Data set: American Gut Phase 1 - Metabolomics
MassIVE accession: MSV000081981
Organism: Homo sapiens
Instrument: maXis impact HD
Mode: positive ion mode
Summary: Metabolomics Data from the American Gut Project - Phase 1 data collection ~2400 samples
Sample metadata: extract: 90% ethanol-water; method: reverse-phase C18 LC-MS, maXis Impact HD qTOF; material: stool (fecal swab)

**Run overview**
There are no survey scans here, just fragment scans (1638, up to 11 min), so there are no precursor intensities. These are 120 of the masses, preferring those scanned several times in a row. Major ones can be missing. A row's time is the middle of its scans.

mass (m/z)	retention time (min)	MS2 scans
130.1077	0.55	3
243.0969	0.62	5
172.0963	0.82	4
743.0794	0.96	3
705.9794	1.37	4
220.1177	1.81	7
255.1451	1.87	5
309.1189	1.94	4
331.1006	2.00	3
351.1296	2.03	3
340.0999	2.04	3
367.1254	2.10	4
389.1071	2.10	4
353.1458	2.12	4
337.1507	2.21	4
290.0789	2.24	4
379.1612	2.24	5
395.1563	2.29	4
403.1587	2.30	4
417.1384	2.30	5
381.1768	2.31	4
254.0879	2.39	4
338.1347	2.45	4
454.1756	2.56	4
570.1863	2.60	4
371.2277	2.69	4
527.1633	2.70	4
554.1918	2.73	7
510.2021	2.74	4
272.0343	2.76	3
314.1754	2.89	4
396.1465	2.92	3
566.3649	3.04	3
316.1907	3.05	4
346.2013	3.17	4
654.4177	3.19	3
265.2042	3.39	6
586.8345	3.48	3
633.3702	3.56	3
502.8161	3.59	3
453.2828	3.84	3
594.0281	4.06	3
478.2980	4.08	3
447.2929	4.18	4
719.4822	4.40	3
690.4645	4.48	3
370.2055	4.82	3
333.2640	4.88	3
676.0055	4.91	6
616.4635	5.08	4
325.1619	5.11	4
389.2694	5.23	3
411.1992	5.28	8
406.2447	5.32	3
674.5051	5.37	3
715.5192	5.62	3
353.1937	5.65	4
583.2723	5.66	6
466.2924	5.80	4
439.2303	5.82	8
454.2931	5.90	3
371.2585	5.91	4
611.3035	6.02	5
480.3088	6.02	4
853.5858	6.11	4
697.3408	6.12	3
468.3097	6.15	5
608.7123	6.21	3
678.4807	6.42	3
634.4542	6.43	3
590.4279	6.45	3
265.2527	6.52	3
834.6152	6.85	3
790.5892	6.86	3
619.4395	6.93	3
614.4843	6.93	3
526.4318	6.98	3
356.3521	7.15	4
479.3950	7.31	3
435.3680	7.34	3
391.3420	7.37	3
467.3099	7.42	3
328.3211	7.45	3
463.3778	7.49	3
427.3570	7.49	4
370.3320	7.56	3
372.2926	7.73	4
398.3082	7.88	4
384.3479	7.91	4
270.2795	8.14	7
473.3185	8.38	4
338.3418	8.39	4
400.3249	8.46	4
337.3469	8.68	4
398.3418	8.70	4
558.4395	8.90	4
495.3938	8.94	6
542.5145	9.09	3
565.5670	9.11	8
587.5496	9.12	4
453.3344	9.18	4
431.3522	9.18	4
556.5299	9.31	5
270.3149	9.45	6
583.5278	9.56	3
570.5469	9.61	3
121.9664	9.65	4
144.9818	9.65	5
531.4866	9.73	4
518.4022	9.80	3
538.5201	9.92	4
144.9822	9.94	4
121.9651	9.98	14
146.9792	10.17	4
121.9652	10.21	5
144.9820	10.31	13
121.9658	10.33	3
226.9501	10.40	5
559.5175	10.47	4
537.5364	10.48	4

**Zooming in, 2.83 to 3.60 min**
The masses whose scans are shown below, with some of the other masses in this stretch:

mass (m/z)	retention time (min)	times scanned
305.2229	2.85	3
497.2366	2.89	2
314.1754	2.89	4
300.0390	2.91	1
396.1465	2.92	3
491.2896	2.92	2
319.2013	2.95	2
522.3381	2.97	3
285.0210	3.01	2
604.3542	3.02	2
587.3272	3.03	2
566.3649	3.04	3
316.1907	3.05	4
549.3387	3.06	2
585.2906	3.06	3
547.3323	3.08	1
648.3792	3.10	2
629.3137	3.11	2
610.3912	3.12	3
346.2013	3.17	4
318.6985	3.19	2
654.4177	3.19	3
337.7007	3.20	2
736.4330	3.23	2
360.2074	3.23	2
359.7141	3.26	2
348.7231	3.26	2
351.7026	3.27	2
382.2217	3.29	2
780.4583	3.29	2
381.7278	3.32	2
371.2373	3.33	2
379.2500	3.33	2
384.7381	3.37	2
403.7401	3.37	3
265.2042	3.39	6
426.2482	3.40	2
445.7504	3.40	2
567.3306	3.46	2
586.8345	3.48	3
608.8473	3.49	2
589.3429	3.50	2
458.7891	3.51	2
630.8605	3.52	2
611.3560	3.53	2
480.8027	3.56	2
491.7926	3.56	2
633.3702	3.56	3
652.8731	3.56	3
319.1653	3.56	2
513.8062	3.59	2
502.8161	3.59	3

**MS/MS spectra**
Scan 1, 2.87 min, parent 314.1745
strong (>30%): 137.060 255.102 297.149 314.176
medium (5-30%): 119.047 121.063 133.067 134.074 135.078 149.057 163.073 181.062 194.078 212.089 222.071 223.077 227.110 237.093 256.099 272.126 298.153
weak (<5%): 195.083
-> Mass differences fit C3H6 to 272.126, C3H9N to 255.102. By mass alone: 137.060 C8H9O2+.

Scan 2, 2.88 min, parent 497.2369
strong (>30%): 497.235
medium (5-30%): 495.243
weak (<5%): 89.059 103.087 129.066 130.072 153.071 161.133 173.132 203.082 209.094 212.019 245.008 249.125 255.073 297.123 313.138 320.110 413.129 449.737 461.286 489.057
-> Mass differences fit C12H20O10 to 173.132. By mass alone: 173.132 C13H17+, 103.087 C4H11N2O+, 89.059 C4H9O2+.

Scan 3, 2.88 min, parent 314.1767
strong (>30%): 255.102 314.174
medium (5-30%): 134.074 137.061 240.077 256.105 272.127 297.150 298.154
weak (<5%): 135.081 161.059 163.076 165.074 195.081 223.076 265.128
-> Tentative composition C19H24NO3+. Estimated probability 0.69.
Peak formulas, by exact mass:
135.081: C9H11O+
161.059: C10H9O2+
163.076: C10H11O2+
255.102: C16H15O3+ (C3H9N lost)
272.127: C16H18NO3+ (C3H6 lost)
314.174: C19H24NO3+ precursor

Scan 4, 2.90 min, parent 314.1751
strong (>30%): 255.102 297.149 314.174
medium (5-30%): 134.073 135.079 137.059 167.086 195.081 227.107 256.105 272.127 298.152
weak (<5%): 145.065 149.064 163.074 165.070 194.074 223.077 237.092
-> Tentative composition C19H24NO3+. Estimated probability 0.69.
Peak formulas, by exact mass:
134.073: C9H10O+•
137.059: C8H9O2+
145.065: C10H9O+
165.070: C13H9+
167.086: C13H11+
195.081: C14H11O+
227.107: C15H15O2+ (C4H9NO lost)
255.102: C16H15O3+ (C3H9N lost)
272.127: C16H18NO3+ (C3H6 lost)
297.149: C19H21O3+ (NH3 lost)
314.174: C19H24NO3+ precursor

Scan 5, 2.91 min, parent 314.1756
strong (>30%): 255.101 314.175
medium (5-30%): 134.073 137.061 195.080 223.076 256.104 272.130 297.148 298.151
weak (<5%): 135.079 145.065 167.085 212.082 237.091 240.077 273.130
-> Tentative composition C19H24NO3+. Estimated probability 0.69.
Peak formulas, by exact mass:
135.079: C9H11O+
145.065: C10H9O+
167.085: C13H11+
195.080: C14H11O+
237.091: C16H13O2+
255.101: C16H15O3+ (C3H9N lost)
297.148: C19H21O3+ (NH3 lost)

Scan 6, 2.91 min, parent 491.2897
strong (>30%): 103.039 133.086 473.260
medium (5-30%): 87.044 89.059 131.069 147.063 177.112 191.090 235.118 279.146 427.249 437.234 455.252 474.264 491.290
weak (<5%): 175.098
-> Tentative composition C28H44O5P+. The call may need more than this one scan.

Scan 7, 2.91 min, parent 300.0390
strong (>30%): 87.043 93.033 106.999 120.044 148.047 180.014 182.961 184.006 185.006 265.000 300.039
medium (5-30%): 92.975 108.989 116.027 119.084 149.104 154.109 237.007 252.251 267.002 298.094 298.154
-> By mass alone: 87.043 C4H7O2+.

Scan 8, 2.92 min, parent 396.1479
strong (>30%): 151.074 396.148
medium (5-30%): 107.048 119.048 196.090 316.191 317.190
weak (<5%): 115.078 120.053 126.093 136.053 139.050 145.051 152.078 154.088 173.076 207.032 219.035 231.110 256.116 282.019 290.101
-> Mass differences fit SO3 to 316.191. By mass alone: 139.050 C6H7N2O2+.

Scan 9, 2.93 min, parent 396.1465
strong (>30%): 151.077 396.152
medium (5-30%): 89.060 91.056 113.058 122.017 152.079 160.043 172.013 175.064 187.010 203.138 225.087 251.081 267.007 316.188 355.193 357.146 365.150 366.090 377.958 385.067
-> Mass differences fit SO3 to 316.188. By mass alone: 89.060 C4H9O2+.

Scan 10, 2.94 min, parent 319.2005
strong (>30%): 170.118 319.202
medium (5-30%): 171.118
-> C18H27N2O3+; most likely C18H26N2O3 as [M+H]+. No structure assigned. Estimated probability 0.89.
Peak formulas, by exact mass:
170.118: C9H16NO2+
319.202: C18H27N2O3+ precursor
Chance of each structure for C18H26N2O3 [M+H]+:
CC(=O)OCCN1CCCCC1C(=O)Nc1c(C)cccc1C (in silico) 0.13
none of these 0.87

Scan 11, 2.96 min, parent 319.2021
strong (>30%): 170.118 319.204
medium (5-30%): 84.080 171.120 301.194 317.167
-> Formula candidates: C18H27N2O3+ 0.68. If right, neutral C18H26N2O3, [M+H]+. Assuming C18H27N2O3+: assigned ions: 170.118 C9H16NO2+, 84.080 C5H10N+.

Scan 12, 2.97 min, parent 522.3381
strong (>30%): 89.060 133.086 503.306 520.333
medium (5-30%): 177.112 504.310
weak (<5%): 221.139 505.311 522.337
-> By mass alone: 89.060 C4H9O2+.

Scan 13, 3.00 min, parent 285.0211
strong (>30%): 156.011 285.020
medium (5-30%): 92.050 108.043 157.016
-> [M+H]+ of Sulfachloropyridazine (C10H9ClN4O2S); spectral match. c1(NS(=O)(=O)c2ccc(N)cc2)ccc(Cl)nn1 Alternative with the same formula: Sulfaclozine (Nc1ccc(S(=O)(=O)Nc2cncc(Cl)n2)cc1).
Peak formulas, by exact mass:
92.050: C6H6N+
108.043: C6H6NO+
156.011: C6H6NO2S+
285.020: C10H10ClN4O2S+ precursor

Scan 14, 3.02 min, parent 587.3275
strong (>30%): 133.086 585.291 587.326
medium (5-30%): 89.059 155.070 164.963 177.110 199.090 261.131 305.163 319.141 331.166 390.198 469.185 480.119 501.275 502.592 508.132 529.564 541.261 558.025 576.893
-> Tentative composition C26H51O14+. This scan alone may not settle the call.

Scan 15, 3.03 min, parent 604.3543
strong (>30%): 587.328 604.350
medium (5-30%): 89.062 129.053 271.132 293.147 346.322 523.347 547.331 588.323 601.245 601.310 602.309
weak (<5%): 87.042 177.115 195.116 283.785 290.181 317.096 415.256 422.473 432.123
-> Composition C26H54NO14+; not identified further. This scan alone may not settle the call. Estimated probability 0.93.
Peak formulas, by exact mass:
195.116: C15H15+
271.132: C17H19O3+
547.331: C24H51O13+ (C2H3NO lost)
587.328: C26H51O14+ (NH3 lost)
588.323: C25H50NO14+ (CH4 lost)
604.350: C26H54NO14+ precursor

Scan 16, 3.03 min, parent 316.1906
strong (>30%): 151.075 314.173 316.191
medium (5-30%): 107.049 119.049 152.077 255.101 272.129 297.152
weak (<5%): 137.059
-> C19H26NO3+; most likely C19H25NO3 as [M+H]+. No structure assigned. Estimated probability 0.93.
Peak formulas, by exact mass:
107.049: C7H7O+
119.049: C8H7O+
137.059: C8H9O2+
151.075: C9H11O2+
272.129: C16H18NO3+ (C3H8 lost)
316.191: C19H26NO3+ precursor
Chance of each structure for C19H25NO3 [M+H]+:
COc1cc(CCNC(C)CCc2ccc(O)cc2)ccc1O 0.30
none of these 0.70

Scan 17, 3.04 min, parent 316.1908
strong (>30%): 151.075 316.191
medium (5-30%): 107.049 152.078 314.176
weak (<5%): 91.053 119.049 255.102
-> Composition C19H26NO3+; not identified further. Estimated probability 0.99.
Peak formulas, by exact mass:
91.053: C7H7+
107.049: C7H7O+
119.049: C8H7O+
151.075: C9H11O2+
316.191: C19H26NO3+ precursor

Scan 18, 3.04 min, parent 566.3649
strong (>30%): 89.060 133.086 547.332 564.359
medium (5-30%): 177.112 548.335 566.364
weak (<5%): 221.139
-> By mass alone: 89.060 C4H9O2+.

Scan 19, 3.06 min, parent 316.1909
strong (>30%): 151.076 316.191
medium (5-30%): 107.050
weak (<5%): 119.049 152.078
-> Composition C19H26NO3+; not identified further. Estimated probability 0.99.
Peak formulas, by exact mass:
107.050: C7H7O+
119.049: C8H7O+
151.076: C9H11O2+
316.191: C19H26NO3+ precursor

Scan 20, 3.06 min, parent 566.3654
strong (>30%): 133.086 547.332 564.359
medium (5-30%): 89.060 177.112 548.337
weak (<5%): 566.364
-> By mass alone: 89.060 C4H9O2+.

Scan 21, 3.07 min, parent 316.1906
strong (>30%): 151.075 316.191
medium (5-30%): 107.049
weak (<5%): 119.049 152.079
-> Tentative composition C19H26NO3+. Estimated probability 0.57.
Peak formulas, by exact mass:
107.049: C7H7O+
119.049: C8H7O+
151.075: C9H11O2+
316.191: C19H26NO3+ precursor

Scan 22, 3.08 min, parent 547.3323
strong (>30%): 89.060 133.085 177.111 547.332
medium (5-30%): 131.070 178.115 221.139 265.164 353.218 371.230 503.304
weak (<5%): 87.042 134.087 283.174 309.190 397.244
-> Composition C24H51O13+; not identified further. Estimated probability 0.99. Likely class: Organooxygen compounds.
Peak formulas, by exact mass:
89.060: C4H9O2+
131.070: C6H11O3+
221.139: C10H21O5+
265.164: C12H25O6+
283.174: C12H27O7+
309.190: C14H29O7+
353.218: C16H33O8+
397.244: C18H37O9+
503.304: C22H47O12+ (C2H4O lost)
547.332: C24H51O13+ precursor

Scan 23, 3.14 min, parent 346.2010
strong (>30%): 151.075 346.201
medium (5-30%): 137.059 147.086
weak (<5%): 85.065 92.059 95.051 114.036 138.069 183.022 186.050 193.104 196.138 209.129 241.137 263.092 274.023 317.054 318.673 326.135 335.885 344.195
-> Composition C20H28NO4+; not identified further. Estimated probability 0.95.
Peak formulas, by exact mass:
85.065: C5H9O+
137.059: C8H9O2+
151.075: C9H11O2+
346.201: C20H28NO4+ precursor

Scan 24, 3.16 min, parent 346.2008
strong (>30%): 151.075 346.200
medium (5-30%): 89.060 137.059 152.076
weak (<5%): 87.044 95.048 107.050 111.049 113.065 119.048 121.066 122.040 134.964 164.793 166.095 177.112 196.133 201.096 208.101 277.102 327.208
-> Tentative composition C20H28NO4+. Estimated probability 0.85.
Peak formulas, by exact mass:
87.044: C4H7O2+
95.048: C6H7O+
119.048: C8H7O+
137.059: C8H9O2+
151.075: C9H11O2+
196.133: C11H18NO2+
346.200: C20H28NO4+ precursor

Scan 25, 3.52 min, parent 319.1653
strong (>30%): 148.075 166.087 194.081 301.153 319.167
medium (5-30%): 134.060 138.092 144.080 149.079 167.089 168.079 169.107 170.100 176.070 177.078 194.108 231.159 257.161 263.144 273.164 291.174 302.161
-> C17H23N2O4+; most likely C17H22N2O4 as [M+H]+. No structure assigned. Estimated probability 0.92.
Peak formulas, by exact mass:
134.060: C8H8NO+
144.080: C10H10N+
148.075: C9H10NO+
166.087: C9H12NO2+
168.079: C12H10N+
176.070: C10H10NO2+
177.078: C10H11NO2+•
194.081: C10H12NO3+
301.153: C17H21N2O3+ (H2O lost)
302.161: C17H22N2O3+•
319.167: C17H23N2O4+ precursor

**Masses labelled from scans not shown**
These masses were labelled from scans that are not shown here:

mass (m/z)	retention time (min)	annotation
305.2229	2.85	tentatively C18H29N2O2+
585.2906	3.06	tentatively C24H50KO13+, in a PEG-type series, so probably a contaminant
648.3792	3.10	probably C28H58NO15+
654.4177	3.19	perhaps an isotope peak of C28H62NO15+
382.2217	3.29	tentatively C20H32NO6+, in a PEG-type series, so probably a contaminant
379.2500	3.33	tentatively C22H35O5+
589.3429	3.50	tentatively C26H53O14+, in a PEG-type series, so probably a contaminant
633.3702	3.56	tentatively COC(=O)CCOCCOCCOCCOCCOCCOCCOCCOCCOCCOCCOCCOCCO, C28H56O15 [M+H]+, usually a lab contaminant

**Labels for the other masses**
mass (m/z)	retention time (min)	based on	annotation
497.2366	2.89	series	probably an ethoxylated polymer, in a series with steps of C2H4O
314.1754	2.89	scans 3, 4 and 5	tentatively C19H24NO3+
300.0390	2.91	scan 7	not assigned
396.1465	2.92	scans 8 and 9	not assigned
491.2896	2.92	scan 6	tentatively C28H44O5P+
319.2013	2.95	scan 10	probably C18H26N2O3 [M+H]+
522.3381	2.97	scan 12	not assigned
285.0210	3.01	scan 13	putatively Sulfachloropyridazine or an isomer, C10H9ClN4O2S [M+H]+, often an added standard
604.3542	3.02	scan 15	probably C26H54NO14+
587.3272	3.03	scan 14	tentatively C26H51O14+
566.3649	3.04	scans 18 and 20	not assigned
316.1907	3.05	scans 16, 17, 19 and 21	probably C19H25NO3 [M+H]+
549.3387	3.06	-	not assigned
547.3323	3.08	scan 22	C24H51O13+
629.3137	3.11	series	probably an ethoxylated polymer, in a series with steps of C2H4O
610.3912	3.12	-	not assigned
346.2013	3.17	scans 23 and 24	C20H28NO4+
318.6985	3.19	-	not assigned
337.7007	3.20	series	probably an ethoxylated polymer, in a series with steps of C2H4O
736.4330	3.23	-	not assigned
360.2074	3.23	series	probably an ethoxylated polymer, in a series with steps of C2H4O
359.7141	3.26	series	probably an ethoxylated polymer, in a series with steps of C2H4O
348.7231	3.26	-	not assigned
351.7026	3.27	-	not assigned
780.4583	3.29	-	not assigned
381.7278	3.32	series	probably an ethoxylated polymer, in a series with steps of C2H4O
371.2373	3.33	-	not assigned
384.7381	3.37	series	probably an ethoxylated polymer, in a series with steps of C2H4O
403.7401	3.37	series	probably an ethoxylated polymer, in a series with steps of C2H4O
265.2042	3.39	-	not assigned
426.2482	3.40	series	probably an ethoxylated polymer, in a series with steps of C2H4O
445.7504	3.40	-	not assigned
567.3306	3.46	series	probably an ethoxylated polymer, in a series with steps of C2H4O
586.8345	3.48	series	probably an ethoxylated polymer, in a series with steps of C2H4O
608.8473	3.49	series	probably an ethoxylated polymer, in a series with steps of C2H4O
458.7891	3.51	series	probably an ethoxylated polymer, in a series with steps of C2H4O
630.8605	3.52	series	probably an ethoxylated polymer, in a series with steps of C2H4O
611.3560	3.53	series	probably an ethoxylated polymer, in a series with steps of C2H4O
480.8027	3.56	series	probably an ethoxylated polymer, in a series with steps of C2H4O
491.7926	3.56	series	probably an ethoxylated polymer, in a series with steps of C2H4O
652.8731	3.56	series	probably an ethoxylated polymer, in a series with steps of C2H4O
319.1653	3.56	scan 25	probably C17H22N2O4 [M+H]+
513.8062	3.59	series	probably an ethoxylated polymer, in a series with steps of C2H4O
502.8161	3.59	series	probably an ethoxylated polymer, in a series with steps of C2H4O